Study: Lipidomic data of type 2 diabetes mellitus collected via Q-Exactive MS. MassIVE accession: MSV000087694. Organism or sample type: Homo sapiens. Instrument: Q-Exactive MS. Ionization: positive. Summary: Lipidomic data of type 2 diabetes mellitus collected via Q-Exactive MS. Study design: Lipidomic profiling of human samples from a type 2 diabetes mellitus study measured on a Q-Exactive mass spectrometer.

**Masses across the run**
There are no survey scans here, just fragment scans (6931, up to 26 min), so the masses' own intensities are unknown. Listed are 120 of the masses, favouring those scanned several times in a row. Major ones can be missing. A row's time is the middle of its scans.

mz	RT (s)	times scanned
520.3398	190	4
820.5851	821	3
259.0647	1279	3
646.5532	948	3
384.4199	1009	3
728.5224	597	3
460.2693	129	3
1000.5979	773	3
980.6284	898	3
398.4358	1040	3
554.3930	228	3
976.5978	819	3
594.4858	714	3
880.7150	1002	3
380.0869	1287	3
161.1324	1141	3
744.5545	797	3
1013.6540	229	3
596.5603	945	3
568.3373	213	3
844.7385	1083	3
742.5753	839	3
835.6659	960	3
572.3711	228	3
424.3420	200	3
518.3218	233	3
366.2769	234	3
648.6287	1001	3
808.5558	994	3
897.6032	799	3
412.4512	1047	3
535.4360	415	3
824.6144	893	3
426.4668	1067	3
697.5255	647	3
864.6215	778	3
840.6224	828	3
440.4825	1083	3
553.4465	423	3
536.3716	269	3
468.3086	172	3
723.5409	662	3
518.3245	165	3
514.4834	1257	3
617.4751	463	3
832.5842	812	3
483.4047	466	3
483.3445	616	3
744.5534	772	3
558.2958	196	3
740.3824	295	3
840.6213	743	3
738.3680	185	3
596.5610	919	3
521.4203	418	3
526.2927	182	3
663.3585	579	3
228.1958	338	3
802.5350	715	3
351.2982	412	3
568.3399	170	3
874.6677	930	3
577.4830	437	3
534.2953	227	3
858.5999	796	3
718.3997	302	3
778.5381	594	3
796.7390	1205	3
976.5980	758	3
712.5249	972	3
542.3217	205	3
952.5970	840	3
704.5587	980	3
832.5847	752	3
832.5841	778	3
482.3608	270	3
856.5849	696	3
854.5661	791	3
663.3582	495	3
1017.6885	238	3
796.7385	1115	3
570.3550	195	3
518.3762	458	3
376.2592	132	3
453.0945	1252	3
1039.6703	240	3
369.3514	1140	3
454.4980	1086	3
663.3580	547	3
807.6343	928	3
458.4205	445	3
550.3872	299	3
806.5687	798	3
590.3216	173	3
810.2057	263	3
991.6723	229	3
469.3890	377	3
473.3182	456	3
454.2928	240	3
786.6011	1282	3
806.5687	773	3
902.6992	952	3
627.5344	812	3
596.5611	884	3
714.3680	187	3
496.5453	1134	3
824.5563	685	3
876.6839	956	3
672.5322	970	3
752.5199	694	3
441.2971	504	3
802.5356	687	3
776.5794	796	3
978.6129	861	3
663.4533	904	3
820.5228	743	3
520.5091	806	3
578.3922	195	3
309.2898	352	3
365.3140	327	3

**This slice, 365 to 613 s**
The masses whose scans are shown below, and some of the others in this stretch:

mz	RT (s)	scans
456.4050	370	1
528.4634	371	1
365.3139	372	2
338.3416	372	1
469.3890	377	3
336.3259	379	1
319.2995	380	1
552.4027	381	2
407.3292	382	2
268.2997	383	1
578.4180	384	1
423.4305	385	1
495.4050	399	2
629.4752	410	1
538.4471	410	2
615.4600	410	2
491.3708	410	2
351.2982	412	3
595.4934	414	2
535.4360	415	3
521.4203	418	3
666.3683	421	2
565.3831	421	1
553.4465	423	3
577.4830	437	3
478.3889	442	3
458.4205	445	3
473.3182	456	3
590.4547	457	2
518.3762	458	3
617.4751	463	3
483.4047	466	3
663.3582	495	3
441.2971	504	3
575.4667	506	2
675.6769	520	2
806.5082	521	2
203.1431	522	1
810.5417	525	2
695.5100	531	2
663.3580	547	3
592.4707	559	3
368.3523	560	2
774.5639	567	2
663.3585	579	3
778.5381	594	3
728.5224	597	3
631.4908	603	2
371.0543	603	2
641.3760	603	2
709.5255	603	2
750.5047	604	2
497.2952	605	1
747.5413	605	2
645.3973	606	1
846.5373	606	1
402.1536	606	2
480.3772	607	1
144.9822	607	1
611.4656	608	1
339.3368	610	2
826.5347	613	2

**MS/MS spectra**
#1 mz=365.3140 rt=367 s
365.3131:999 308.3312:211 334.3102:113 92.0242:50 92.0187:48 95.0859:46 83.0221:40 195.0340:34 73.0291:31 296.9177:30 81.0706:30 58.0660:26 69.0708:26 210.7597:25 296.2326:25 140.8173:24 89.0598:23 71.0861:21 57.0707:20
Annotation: Small ions: 95.0859 C7H11+, 92.0242 C4H2N3+, 89.0598 C4H9O2+, 81.0706 C6H9+, 73.0291 C3H5O2+, 71.0861 C5H11+.

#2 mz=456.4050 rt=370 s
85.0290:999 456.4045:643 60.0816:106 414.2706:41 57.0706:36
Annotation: Level 3: CAR 20:0 | C27H53NO4 | [M+H]+.
Peaks:
  m/z 60.0816 C3H10N+
  m/z 85.0290 C4H5O2+
  m/z 456.4045 C27H54NO4+ (precursor)

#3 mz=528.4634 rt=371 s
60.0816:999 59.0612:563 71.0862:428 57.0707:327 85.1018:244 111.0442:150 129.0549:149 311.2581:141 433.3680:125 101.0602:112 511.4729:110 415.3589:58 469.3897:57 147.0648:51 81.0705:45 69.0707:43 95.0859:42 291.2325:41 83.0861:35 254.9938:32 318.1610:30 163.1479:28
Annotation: Small ions: 129.0549 C6H9O3+, 111.0442 C6H7O2+, 101.0602 C5H9O2+, 85.1018 C6H13+, 71.0862 C5H11+.

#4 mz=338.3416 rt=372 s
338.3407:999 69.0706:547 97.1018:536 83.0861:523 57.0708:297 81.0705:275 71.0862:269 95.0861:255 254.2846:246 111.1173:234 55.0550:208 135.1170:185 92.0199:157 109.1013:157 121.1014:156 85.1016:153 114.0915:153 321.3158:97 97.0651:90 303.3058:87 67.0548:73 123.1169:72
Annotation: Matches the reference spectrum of FA 22:1 amide: C22H43NO, ion [M+H]+. Compound class: fatty acid amide.
Peaks:
  m/z 55.0550 C4H7+
  m/z 57.0708 C4H9+
  m/z 67.0548 C5H7+
  m/z 69.0706 C5H9+
  m/z 71.0862 C5H11+
  m/z 81.0705 C6H9+
  m/z 83.0861 C6H11+
  m/z 85.1016 C6H13+
  m/z 95.0861 C7H11+
  m/z 97.0651 C6H9O+
  m/z 97.1018 C7H13+
  m/z 109.1013 C8H13+
  m/z 111.1173 C8H15+
  m/z 114.0915 C6H12NO+
  m/z 121.1014 C9H13+
  m/z 123.1169 C9H15+
  m/z 135.1170 C10H15+
  m/z 338.3407 C22H44NO+ (precursor)

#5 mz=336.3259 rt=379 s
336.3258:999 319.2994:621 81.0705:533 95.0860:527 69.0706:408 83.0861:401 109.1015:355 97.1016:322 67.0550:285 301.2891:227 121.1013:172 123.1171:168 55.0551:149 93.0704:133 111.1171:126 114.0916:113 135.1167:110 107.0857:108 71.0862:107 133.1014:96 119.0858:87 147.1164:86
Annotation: Composition C22H42NO+; not identified further.
Peaks:
  m/z 55.0551 C4H7+
  m/z 67.0550 C5H7+
  m/z 69.0706 C5H9+
  m/z 71.0862 C5H11+
  m/z 81.0705 C6H9+
  m/z 83.0861 C6H11+
  m/z 93.0704 C7H9+
  m/z 95.0860 C7H11+
  m/z 97.1016 C7H13+
  m/z 107.0857 C8H11+
  m/z 109.1015 C8H13+
  m/z 111.1171 C8H15+
  m/z 114.0916 C6H12NO+
  m/z 119.0858 C9H11+
  m/z 121.1013 C9H13+
  m/z 123.1171 C9H15+
  m/z 133.1014 C10H13+
  m/z 135.1167 C10H15+
  m/z 147.1164 C11H15+
  m/z 301.2891 C22H37+ (loss of H2O + NH3)
  m/z 319.2994 C22H39O+ (loss of NH3)
  m/z 336.3258 C22H42NO+ (precursor)

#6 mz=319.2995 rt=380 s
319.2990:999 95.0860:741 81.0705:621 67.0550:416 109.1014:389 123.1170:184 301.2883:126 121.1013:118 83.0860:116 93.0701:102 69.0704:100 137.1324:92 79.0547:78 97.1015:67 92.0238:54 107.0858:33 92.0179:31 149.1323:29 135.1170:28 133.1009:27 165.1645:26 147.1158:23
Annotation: Composition C22H39O+; not identified further. Class: Fatty Acyls.
Peaks:
  m/z 67.0550 C5H7+
  m/z 69.0704 C5H9+
  m/z 79.0547 C6H7+
  m/z 81.0705 C6H9+
  m/z 83.0860 C6H11+
  m/z 93.0701 C7H9+
  m/z 95.0860 C7H11+
  m/z 97.1015 C7H13+
  m/z 107.0858 C8H11+
  m/z 109.1014 C8H13+
  m/z 121.1013 C9H13+ (loss of C13H26O)
  m/z 123.1170 C9H15+ (loss of C13H24O)
  m/z 137.1324 C10H17+ (loss of C12H22O)
  m/z 319.2990 C22H39O+ (precursor)

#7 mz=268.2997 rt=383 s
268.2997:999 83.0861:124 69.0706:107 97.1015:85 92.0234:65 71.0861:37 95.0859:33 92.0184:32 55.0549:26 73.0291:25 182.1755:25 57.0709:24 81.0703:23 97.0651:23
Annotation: Composition C18H38N+; not identified further.
Peaks:
  m/z 55.0549 C4H7+
  m/z 57.0709 C4H9+
  m/z 69.0706 C5H9+ (loss of C13H29N)
  m/z 71.0861 C5H11+ (loss of C13H27N)
  m/z 81.0703 C6H9+
  m/z 83.0861 C6H11+ (loss of C12H27N)
  m/z 95.0859 C7H11+
  m/z 97.1015 C7H13+ (loss of C11H25N)
  m/z 268.2997 C18H38N+ (precursor)

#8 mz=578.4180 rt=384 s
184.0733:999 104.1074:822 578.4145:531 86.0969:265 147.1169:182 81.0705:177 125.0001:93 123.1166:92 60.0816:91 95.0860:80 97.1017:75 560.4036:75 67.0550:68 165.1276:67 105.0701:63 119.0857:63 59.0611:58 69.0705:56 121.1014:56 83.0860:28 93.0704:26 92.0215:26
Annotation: [M+H]+ of LPC 22:1, C30H60NO7P (rule-based lipid annotation).
Peaks:
  m/z 60.0816 C3H10N+
  m/z 67.0550 C5H7+
  m/z 69.0705 C5H9+
  m/z 81.0705 C6H9+
  m/z 86.0969 C5H12N+
  m/z 95.0860 C7H11+
  m/z 97.1017 C7H13+
  m/z 104.1074 C5H14NO+
  m/z 105.0701 C8H9+
  m/z 119.0857 C9H11+
  m/z 121.1014 C9H13+
  m/z 123.1166 C9H15+
  m/z 125.0001 C2H6O4P+
  m/z 147.1169 C11H15+
  m/z 165.1276 C11H17O+
  m/z 184.0733 C5H15NO4P+
  m/z 578.4145 C30H61NO7P+ (precursor)

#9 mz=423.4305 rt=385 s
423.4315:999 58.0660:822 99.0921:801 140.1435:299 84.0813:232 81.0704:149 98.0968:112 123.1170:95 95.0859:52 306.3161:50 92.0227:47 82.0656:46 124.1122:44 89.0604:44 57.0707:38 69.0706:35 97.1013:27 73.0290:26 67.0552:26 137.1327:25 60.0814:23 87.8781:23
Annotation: Likely formula C27H54N2O ([M+H]+, ion C27H55N2O+).
Peaks:
  m/z 57.0707 C4H9+
  m/z 58.0660 C3H8N+
  m/z 69.0706 C5H9+
  m/z 81.0704 C6H9+
  m/z 82.0656 C5H8N+
  m/z 84.0813 C5H10N+
  m/z 95.0859 C7H11+
  m/z 98.0968 C6H12N+
  m/z 99.0921 C5H11N2+
  m/z 123.1170 C9H15+
  m/z 124.1122 C8H14N+
  m/z 140.1435 C9H18N+
  m/z 306.3161 C21H40N+ (loss of C6H15NO)
  m/z 423.4315 C27H55N2O+ (precursor)
Ranked candidates for C27H54N2O [M+H]+:
  N-(2,2,6,6-tetramethylpiperidin-4-yl)octadecanamide, CCCCCCCCCCCCCCCCCC(=O)NC1CC(C)(C)NC(C)(C)C1, p=39%
  something else, p=61%

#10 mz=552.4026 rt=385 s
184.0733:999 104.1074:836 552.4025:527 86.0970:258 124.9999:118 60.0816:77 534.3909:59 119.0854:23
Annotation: [M+H]+ of LPC 20:0, C28H58NO7P (rule-based lipid annotation).
Peaks:
  m/z 60.0816 C3H10N+
  m/z 86.0970 C5H12N+
  m/z 104.1074 C5H14NO+
  m/z 124.9999 C2H6O4P+
  m/z 184.0733 C5H15NO4P+
  m/z 552.4025 C28H59NO7P+ (precursor)

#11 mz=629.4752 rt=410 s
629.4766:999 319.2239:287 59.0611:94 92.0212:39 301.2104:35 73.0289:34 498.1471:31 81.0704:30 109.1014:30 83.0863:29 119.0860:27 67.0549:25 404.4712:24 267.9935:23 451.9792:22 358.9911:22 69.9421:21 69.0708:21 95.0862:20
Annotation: Small ions: 119.0860 C9H11+, 109.1014 C8H13+, 95.0862 C7H11+, 83.0863 C6H11+, 81.0704 C6H9+, 73.0289 C3H5O2+, 67.0549 C5H7+, 59.0611 C2H7N2+.

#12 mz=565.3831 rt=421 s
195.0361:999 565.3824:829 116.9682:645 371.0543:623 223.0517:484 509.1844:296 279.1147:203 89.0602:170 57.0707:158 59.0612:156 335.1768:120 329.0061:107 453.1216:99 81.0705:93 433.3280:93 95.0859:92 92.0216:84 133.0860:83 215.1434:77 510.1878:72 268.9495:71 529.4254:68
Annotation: Small ions: 133.0860 C6H13O3+, 95.0859 C7H11+, 89.0602 C4H9O2+, 81.0705 C6H9+. Often a marker: 89.0602 (polyethylene glycol unit); isomers are possible.

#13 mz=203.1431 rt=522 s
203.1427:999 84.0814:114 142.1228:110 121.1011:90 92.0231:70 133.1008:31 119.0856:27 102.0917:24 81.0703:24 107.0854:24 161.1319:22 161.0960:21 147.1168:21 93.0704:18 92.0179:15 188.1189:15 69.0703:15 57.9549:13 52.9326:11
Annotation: Precursor loses C2H2O to 161.1319, C3H6 to 161.0960. Small ions: 147.1168 C11H15+, 121.1011 C9H13+, 119.0856 C9H11+, 107.0854 C8H11+, 93.0704 C7H9+, 81.0703 C6H9+, 69.0703 C5H9+.

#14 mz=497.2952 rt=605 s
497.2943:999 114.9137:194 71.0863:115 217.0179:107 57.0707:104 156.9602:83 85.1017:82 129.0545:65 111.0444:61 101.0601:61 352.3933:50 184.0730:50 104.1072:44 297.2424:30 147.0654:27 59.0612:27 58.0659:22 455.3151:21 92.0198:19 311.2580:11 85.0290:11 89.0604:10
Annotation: Small ions: 111.0444 C6H7O2+, 104.1072 C5H14NO+, 101.0601 C5H9O2+, 85.1017 C6H13+, 85.0290 C4H5O2+, 71.0863 C5H11+. Often a marker: 104.1072 (choline); isomers are possible.

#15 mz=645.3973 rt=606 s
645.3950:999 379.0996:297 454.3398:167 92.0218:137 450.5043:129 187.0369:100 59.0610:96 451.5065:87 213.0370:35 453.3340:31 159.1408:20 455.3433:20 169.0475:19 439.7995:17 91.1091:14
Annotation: Small ions: 59.0610 C2H7N2+. Ranked ion formulas (unconfirmed): C33H53N6O7+ 0.09.

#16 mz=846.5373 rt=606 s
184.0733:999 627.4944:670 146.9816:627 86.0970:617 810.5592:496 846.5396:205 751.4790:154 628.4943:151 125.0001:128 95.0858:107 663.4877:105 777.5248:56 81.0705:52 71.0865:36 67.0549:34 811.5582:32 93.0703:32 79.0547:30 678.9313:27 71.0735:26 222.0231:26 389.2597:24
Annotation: Small ions: 95.0858 C7H11+, 86.0970 C5H12N+, 81.0705 C6H9+.

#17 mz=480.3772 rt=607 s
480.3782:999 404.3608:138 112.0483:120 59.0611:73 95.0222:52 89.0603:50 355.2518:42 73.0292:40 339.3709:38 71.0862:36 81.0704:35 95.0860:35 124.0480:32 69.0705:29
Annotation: Small ions: 95.0860 C7H11+, 89.0603 C4H9O2+, 81.0704 C6H9+, 71.0862 C5H11+, 69.0705 C5H9+, 59.0611 C2H7N2+. Often a marker: 89.0603 (polyethylene glycol unit); isomers are possible.

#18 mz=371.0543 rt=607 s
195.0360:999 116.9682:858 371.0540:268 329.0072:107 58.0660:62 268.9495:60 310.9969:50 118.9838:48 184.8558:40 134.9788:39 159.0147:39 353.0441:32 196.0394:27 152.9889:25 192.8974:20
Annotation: Likely metal adduct ion.

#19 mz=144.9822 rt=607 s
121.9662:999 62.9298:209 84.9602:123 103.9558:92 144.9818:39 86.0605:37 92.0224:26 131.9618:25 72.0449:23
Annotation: Likely inorganic or metal-containing ion.

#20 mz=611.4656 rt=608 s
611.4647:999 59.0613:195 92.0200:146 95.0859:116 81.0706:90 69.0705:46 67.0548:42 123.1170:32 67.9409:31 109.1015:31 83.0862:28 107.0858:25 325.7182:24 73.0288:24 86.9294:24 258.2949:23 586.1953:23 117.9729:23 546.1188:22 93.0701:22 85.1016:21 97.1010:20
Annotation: Best ion formula, uncertain: C37H64NaO5+. This ion alone may not settle the call.
Peaks:
  m/z 67.0548 C5H7+
  m/z 69.0705 C5H9+
  m/z 73.0288 C3H5O2+
  m/z 81.0706 C6H9+
  m/z 83.0862 C6H11+
  m/z 85.1016 C6H13+
  m/z 93.0701 C7H9+
  m/z 95.0859 C7H11+
  m/z 97.1010 C7H13+
  m/z 107.0858 C8H11+
  m/z 109.1015 C8H13+
  m/z 123.1170 C9H15+
  m/z 611.4647 C37H64NaO5+ (precursor)

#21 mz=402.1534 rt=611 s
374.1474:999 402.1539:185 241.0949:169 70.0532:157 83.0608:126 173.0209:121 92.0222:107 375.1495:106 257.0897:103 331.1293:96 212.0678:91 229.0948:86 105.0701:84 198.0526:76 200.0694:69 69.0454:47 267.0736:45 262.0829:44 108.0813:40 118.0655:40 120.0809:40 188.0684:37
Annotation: Small ions: 105.0701 C8H9+, 83.0608 C4H7N2+.

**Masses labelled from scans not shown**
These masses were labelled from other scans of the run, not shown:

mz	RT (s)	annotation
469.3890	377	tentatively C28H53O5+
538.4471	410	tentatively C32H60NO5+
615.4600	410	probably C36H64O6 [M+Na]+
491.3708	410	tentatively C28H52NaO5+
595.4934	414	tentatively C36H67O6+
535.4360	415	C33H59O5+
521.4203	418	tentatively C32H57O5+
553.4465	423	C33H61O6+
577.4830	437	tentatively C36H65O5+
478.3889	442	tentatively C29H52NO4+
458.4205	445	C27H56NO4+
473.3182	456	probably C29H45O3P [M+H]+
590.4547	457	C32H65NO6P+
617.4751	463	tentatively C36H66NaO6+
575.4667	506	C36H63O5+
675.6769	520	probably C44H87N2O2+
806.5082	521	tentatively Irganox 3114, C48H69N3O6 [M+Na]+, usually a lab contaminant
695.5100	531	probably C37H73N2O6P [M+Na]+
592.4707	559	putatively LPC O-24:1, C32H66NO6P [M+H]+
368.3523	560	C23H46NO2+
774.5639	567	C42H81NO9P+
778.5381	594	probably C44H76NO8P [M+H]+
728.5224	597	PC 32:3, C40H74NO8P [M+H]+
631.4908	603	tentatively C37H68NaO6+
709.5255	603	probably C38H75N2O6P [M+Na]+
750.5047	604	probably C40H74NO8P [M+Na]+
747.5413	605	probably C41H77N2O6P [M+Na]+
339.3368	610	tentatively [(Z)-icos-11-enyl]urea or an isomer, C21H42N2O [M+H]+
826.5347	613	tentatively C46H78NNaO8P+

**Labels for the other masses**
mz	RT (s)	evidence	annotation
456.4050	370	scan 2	CAR 20:0, C27H53NO4 [M+H]+
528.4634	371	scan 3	unknown
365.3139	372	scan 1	unknown
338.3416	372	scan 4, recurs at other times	putatively FA 22:1 amide, C22H43NO [M+H]+, usually a lab contaminant (perhaps background, or a peak's tail)
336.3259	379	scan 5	C22H42NO+
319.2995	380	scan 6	C22H39O+
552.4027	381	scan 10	LPC 20:0, C28H58NO7P [M+H]+
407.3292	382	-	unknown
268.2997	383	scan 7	C18H38N+
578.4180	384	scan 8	LPC 22:1, C30H60NO7P [M+H]+
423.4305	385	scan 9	probably C27H54N2O [M+H]+
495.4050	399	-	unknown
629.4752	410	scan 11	unknown
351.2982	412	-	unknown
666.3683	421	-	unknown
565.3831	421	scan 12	unknown
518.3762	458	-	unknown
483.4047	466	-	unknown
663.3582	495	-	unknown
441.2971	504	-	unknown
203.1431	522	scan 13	unknown
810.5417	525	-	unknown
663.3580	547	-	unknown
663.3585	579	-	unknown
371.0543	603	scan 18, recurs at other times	probably a metal adduct ion (perhaps background, or a peak's tail)
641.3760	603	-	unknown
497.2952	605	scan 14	unknown
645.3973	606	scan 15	unknown
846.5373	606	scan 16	unknown
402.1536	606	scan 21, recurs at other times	unknown (perhaps background, or a peak's tail)
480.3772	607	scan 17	unknown
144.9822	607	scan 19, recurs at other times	probably an inorganic or metal-containing ion (perhaps background, or a peak's tail)
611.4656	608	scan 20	tentatively C37H64NaO5+